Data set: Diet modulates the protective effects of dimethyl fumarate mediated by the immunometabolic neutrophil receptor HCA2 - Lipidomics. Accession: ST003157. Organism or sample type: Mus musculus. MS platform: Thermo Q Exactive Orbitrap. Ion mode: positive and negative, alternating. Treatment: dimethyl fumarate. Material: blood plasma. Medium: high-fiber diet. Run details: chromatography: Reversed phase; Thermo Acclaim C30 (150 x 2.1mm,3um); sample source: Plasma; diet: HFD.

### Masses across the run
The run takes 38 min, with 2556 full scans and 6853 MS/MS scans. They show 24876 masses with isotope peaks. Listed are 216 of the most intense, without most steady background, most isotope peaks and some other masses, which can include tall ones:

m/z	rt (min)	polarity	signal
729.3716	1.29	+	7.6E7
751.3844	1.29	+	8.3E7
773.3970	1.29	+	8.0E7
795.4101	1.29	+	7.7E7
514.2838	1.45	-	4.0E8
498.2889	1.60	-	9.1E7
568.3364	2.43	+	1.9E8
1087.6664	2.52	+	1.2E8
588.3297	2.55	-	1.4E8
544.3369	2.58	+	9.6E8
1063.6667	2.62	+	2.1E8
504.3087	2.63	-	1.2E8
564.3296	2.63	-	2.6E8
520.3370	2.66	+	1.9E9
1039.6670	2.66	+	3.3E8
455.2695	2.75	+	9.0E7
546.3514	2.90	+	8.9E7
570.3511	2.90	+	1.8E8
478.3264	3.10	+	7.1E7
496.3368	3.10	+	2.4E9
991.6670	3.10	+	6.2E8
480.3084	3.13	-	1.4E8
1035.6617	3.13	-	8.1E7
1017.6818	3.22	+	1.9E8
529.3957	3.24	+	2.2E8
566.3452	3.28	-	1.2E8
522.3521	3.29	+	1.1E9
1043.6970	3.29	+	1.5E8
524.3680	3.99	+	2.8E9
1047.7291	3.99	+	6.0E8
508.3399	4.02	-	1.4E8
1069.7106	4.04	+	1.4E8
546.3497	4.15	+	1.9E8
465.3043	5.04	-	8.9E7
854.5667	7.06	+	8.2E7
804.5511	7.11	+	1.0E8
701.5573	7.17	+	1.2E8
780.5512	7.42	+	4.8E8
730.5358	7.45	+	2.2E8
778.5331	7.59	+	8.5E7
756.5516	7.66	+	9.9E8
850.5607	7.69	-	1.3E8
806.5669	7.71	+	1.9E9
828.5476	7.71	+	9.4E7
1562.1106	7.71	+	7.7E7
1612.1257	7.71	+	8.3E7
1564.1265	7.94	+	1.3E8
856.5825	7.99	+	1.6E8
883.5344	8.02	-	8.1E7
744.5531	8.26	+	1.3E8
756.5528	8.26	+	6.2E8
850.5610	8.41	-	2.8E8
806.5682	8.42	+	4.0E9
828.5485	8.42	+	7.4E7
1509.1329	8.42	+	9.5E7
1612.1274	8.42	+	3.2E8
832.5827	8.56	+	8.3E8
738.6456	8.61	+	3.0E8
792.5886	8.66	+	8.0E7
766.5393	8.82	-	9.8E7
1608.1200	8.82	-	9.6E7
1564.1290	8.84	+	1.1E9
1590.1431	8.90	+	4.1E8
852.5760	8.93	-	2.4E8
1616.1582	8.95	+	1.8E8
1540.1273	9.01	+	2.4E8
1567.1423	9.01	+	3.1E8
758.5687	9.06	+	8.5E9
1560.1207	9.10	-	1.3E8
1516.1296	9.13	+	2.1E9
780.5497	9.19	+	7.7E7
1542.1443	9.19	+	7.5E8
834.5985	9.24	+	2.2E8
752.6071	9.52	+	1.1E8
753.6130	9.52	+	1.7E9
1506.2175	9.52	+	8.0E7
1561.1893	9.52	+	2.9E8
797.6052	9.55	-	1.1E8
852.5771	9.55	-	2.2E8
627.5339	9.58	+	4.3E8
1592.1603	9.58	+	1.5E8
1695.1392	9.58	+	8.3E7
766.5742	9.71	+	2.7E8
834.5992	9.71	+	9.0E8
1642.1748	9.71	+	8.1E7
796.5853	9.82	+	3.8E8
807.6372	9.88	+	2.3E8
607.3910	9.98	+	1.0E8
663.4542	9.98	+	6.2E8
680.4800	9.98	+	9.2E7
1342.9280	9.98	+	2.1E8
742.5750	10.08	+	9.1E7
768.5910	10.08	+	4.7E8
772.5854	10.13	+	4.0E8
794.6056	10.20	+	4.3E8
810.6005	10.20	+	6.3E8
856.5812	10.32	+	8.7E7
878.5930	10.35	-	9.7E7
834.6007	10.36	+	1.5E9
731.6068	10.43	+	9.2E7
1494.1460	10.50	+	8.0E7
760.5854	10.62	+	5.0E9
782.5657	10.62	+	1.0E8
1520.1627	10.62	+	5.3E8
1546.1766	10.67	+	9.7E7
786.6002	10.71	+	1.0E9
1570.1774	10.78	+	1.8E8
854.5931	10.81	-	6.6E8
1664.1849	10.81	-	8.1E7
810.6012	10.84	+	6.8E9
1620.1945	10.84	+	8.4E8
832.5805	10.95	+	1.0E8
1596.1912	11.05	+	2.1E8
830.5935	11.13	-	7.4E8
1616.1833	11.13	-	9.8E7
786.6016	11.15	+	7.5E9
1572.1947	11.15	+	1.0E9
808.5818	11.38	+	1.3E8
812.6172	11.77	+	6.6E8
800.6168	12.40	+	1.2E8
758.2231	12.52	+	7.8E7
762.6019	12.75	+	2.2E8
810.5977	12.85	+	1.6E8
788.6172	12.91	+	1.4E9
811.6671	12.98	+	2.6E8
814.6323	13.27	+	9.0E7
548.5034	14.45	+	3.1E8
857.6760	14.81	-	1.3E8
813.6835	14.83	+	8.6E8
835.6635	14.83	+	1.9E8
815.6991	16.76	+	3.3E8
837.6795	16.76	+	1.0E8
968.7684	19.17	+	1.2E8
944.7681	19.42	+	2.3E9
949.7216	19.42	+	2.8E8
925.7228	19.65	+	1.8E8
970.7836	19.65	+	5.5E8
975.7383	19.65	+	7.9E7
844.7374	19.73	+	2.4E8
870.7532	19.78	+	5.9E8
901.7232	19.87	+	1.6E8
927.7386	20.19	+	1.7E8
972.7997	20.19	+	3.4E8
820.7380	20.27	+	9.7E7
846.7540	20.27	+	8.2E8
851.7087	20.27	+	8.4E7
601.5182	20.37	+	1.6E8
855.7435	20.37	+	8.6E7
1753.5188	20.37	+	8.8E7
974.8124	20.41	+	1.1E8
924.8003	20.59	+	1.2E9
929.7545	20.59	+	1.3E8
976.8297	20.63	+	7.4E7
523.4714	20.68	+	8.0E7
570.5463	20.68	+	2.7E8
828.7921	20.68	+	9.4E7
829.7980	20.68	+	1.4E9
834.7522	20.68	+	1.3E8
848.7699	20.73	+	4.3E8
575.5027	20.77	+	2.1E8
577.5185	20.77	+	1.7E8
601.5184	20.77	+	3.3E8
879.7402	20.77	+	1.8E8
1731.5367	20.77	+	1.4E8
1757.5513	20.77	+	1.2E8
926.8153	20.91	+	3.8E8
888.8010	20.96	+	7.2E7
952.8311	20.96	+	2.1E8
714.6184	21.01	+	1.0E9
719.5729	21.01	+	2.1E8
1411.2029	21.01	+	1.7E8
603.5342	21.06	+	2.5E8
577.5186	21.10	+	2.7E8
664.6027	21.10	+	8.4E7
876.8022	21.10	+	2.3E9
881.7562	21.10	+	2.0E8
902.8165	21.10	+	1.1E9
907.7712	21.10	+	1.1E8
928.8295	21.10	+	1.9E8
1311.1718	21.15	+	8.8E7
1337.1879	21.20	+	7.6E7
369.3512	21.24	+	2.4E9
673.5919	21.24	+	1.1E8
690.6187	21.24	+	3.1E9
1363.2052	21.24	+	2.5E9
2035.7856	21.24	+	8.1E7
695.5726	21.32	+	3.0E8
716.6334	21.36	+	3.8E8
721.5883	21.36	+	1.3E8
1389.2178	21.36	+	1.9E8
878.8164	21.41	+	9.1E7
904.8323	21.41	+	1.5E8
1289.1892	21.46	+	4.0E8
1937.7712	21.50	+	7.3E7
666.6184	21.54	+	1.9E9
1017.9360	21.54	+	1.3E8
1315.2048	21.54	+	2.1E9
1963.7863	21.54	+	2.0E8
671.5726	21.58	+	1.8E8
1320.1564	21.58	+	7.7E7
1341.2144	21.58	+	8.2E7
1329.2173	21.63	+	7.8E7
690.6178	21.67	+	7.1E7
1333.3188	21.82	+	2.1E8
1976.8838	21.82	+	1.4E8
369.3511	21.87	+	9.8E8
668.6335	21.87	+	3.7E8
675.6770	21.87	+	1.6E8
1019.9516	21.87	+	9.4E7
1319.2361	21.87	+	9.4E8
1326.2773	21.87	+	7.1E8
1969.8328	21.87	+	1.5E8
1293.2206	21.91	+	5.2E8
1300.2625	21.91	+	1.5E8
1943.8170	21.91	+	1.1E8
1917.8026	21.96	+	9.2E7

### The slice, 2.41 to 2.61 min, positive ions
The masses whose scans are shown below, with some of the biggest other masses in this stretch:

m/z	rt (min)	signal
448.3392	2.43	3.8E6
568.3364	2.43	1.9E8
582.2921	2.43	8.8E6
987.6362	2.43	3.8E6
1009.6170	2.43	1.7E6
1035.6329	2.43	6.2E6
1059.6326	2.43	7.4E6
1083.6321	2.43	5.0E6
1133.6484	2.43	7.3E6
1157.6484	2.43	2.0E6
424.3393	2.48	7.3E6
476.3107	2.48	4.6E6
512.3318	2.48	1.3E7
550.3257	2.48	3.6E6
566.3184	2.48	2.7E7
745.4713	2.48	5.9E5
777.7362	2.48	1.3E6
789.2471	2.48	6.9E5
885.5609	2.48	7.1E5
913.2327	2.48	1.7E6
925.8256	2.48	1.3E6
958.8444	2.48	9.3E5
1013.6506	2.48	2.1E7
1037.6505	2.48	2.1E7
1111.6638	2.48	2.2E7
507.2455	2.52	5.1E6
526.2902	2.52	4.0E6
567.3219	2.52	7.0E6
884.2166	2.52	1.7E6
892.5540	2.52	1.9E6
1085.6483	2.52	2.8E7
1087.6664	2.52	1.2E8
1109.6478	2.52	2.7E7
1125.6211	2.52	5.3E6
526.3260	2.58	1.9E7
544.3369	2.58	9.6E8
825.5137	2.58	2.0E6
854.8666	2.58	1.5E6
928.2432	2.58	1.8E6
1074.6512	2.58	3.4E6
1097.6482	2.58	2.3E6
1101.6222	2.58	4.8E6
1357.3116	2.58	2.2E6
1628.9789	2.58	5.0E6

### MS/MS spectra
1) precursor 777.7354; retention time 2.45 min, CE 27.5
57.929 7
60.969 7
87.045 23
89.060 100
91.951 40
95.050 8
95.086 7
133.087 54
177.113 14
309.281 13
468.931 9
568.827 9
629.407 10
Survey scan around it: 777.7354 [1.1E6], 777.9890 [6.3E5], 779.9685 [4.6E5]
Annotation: Fragments with one fitting formula: 95.086 C7H11+, 89.060 C4H9O2+, 87.045 C4H7O2+. Commonly read as 89.060 (polyethylene glycol unit), though other structures fit.

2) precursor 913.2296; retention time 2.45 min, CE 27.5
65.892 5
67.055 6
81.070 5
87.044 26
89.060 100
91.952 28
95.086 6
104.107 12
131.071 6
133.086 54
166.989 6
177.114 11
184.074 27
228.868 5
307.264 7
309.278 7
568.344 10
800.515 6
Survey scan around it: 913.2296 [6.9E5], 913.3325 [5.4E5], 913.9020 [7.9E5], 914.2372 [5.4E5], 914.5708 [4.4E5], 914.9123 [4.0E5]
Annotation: Fragments with one fitting formula: 104.107 C5H14NO+, 95.086 C7H11+, 89.060 C4H9O2+, 87.044 C4H7O2+, 81.070 C6H9+, 67.055 C5H7+. Commonly read as 89.060 (polyethylene glycol unit), though other structures fit.

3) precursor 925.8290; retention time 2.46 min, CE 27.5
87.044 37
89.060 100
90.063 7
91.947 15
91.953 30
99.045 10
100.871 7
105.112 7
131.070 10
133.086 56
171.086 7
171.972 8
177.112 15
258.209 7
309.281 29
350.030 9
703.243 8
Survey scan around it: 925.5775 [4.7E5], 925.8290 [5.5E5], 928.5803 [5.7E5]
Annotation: Fragments with one fitting formula: 89.060 C4H9O2+, 87.044 C4H7O2+. Commonly read as 89.060 (polyethylene glycol unit), though other structures fit.

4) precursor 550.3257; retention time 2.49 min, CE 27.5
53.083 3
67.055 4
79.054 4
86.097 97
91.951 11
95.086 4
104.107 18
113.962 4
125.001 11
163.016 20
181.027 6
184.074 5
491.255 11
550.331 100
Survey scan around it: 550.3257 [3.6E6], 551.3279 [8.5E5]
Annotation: Best ion formula, uncertain: C30H49NO6P+. Confidence 0.64. Class: Glycerophospholipids.
Ranked candidates for C30H49NO6P [M]+: CCC=CCC=CCC=CCC=CCC=CCC=CCCC(=O)OCC1COP(=O)(OCC[N+](C)(C)C)O1 (in silico) (0.09); none of these (0.91)
Annotated peaks: m/z 67.055 C5H7+; m/z 79.054 C6H7+; m/z 86.097 C5H12N+; m/z 104.107 C5H14NO+; m/z 125.001 C2H6O4P+; m/z 163.016 C5H8O4P+; m/z 181.027 C5H10O5P+; m/z 184.074 C5H15NO4P+; m/z 491.255 C27H40O6P+ (C3H9N lost); m/z 550.331 precursor

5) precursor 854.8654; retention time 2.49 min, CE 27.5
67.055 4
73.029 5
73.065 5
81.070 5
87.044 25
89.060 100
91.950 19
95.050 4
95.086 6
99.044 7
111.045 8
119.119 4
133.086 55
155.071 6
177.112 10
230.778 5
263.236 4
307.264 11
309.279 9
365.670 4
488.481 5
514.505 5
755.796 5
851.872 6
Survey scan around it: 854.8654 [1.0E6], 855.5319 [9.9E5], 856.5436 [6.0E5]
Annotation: Fragments with one fitting formula: 95.086 C7H11+, 89.060 C4H9O2+, 87.044 C4H7O2+, 81.070 C6H9+, 73.029 C3H5O2+. Commonly read as 89.060 (polyethylene glycol unit), though other structures fit.

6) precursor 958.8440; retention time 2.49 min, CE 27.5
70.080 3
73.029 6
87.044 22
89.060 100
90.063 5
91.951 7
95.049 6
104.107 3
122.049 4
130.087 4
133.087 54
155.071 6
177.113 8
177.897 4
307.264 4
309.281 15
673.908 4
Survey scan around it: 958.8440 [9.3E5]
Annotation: Fragments with one fitting formula: 89.060 C4H9O2+, 87.044 C4H7O2+, 73.029 C3H5O2+. Commonly read as 89.060 (polyethylene glycol unit), though other structures fit.

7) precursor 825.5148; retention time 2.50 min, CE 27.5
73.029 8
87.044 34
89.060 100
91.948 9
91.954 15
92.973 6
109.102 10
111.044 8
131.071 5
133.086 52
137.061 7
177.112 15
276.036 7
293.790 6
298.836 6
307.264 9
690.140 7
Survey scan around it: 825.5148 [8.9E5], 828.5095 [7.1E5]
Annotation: Fragments with one fitting formula: 109.102 C8H13+, 89.060 C4H9O2+, 87.044 C4H7O2+, 73.029 C3H5O2+. Commonly read as 89.060 (polyethylene glycol unit), though other structures fit.

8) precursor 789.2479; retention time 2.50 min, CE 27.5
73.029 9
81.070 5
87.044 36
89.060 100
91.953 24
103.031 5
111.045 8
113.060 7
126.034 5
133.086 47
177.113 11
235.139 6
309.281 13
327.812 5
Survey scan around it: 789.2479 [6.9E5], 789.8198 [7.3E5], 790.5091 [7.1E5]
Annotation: Fragments with one fitting formula: 89.060 C4H9O2+, 87.044 C4H7O2+, 81.070 C6H9+, 73.029 C3H5O2+. Commonly read as 89.060 (polyethylene glycol unit), though other structures fit.

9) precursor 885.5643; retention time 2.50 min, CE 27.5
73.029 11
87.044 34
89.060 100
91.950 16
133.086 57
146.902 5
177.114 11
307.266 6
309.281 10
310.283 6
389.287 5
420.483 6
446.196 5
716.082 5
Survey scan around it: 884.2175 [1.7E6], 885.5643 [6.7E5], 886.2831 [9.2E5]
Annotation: Fragments with one fitting formula: 89.060 C4H9O2+, 87.044 C4H7O2+, 73.029 C3H5O2+. Commonly read as 89.060 (polyethylene glycol unit), though other structures fit.

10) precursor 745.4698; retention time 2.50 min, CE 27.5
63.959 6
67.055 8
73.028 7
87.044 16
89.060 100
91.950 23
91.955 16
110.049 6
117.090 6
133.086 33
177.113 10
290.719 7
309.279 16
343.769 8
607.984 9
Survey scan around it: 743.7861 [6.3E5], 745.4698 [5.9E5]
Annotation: Fragments with one fitting formula: 89.060 C4H9O2+, 87.044 C4H7O2+, 73.028 C3H5O2+, 67.055 C5H7+. Commonly read as 89.060 (polyethylene glycol unit), though other structures fit.

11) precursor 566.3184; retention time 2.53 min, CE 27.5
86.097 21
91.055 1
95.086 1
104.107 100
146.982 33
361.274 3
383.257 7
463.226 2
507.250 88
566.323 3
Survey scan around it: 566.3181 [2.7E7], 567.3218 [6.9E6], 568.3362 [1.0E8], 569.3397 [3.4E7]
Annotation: Tentatively the lipid LPC 20:4 (C28H50NO7P, [M+Na]+). Confidence 0.54.
Annotated peaks: m/z 86.097 C5H12N+; m/z 104.107 C5H14NO+; m/z 146.982 C2H5NaO4P+; m/z 507.250 C25H41NaO7P+ (C3H9N lost); m/z 566.323 precursor

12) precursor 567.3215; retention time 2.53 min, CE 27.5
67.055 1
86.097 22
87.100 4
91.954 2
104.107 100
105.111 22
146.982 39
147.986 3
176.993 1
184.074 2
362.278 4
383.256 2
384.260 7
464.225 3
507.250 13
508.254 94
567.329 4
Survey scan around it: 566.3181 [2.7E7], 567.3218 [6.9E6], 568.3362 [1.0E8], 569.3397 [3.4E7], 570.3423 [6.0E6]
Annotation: Best ion formula, uncertain: C29H48N2O7P+. Another ion of the same compound would help confirm this.

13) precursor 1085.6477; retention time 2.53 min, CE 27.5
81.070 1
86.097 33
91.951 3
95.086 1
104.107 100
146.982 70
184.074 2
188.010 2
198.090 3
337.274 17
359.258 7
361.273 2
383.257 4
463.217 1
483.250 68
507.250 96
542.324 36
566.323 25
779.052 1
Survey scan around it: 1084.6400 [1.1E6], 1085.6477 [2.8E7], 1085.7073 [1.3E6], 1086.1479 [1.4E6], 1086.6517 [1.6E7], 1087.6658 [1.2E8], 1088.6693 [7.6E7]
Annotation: Best ion formula, uncertain: C54H100N2NaO14P2+. Confidence 0.64.
Annotated peaks: m/z 86.097 C5H12N+; m/z 104.107 C5H14NO+; m/z 146.982 C2H5NaO4P+

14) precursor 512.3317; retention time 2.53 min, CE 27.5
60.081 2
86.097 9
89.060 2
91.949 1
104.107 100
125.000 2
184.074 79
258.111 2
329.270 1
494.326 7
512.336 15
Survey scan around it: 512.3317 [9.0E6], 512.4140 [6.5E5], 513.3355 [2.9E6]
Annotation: Tentatively the lipid LPC 16:0;O (C24H50NO8P, [M+H]+). Another ion of the same compound would help confirm this. Confidence 0.81.
Annotated peaks: m/z 86.097 C5H12N+; m/z 104.107 C5H14NO+; m/z 184.074 C5H15NO4P+; m/z 494.326 C24H49NO7P+ (H2O lost); m/z 512.336 precursor

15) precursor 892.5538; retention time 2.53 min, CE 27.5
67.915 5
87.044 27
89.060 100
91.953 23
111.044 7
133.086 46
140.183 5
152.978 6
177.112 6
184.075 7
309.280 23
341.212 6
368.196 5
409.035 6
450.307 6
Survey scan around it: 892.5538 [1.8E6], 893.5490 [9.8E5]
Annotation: Fragments with one fitting formula: 89.060 C4H9O2+, 87.044 C4H7O2+. Commonly read as 89.060 (polyethylene glycol unit), though other structures fit.

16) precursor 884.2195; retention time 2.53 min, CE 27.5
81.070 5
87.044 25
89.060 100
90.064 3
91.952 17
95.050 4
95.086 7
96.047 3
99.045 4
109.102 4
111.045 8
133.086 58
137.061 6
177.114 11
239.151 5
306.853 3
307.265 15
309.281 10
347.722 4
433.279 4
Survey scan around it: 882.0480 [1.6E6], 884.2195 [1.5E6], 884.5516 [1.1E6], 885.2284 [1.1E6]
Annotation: Fragments with one fitting formula: 95.086 C7H11+, 89.060 C4H9O2+, 87.044 C4H7O2+, 81.070 C6H9+. Commonly read as 89.060 (polyethylene glycol unit), though other structures fit.

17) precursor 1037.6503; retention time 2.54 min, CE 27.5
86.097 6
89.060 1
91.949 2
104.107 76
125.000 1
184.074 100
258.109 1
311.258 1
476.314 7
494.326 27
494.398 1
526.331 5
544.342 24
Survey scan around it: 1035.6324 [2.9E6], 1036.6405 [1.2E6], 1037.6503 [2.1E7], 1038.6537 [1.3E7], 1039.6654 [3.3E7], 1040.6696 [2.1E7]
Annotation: Fragments with one fitting formula: 104.107 C5H14NO+, 86.097 C5H12N+. Commonly read as 104.107 (choline), though other structures fit.

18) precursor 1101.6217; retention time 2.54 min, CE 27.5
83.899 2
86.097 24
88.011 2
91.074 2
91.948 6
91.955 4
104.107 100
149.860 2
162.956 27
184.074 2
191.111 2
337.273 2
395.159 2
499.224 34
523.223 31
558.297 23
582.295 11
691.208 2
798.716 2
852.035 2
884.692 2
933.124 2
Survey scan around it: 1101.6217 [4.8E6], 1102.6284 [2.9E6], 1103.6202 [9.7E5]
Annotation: Fragments with one fitting formula: 104.107 C5H14NO+, 86.097 C5H12N+. Commonly read as 104.107 (choline), though other structures fit.

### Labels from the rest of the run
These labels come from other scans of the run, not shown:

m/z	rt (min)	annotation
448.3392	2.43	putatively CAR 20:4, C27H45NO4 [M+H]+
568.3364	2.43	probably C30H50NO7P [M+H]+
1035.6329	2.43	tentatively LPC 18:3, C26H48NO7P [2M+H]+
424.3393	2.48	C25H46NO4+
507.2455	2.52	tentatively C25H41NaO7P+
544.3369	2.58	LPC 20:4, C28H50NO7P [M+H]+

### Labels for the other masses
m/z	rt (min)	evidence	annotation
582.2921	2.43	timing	probably [M+K]+ of the molecule that gives 566.3184 (tentatively LPC 20:4)
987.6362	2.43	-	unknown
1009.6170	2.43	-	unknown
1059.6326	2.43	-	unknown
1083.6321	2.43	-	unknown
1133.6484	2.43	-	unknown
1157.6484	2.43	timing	probably [2M+Na]+ of the molecule that gives 568.3364 (C30H50NO7P)
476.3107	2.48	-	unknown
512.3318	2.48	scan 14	tentatively LPC 16:0;O, C24H50NO8P [M+H]+
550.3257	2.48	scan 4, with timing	probably [M+H-H2O]+ of the molecule that gives 568.3364 (C30H50NO7P)
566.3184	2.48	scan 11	tentatively LPC 20:4, C28H50NO7P [M+Na]+
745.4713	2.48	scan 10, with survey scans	probably an isotope peak of 744.4672
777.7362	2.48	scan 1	unknown
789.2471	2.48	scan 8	unknown
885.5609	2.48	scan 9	unknown
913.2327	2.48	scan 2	unknown
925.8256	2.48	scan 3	unknown
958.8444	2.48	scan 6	unknown
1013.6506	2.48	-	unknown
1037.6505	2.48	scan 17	unknown
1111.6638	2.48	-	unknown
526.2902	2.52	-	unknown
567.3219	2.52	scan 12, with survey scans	probably an isotope peak of 566.3184, and not the ion that its scan alone suggests
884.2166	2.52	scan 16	unknown
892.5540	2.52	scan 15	unknown
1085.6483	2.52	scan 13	tentatively C54H100N2NaO14P2+
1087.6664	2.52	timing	probably [2M+H]+ of the molecule that gives 544.3369 (LPC 20:4)
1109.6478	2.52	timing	probably [2M+Na]+ of the molecule that gives 544.3369 (LPC 20:4)
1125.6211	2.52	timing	probably [2M+K]+ of the molecule that gives 566.3184 (tentatively LPC 20:4)
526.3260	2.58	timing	probably [M+H-H2O]+ of the molecule that gives 544.3369 (LPC 20:4)
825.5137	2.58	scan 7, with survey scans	probably an isotope peak of 825.1805
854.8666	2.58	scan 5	unknown
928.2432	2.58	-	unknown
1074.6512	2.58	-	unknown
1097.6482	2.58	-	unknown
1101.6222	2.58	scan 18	unknown
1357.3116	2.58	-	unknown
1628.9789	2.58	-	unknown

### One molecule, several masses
- At 2.43 min, 3 masses probably come from one molecule, C30H50NO7P: 568.3364 [M+H]+, 550.3257 [M+H-H2O]+ and 1157.6484 [2M+Na]+.
- At 2.48 min, 3 masses probably come from one molecule, tentatively LPC 20:4 (C28H50NO7P): 566.3184 [M+Na]+, 582.2921 [M+K]+ and 1125.6211 [2M+K]+.
- At 2.58 min, 4 masses probably come from one molecule, LPC 20:4 (C28H50NO7P): 544.3369 [M+H]+, 526.3260 [M+H-H2O]+, 1087.6664 [2M+H]+ and 1109.6478 [2M+Na]+.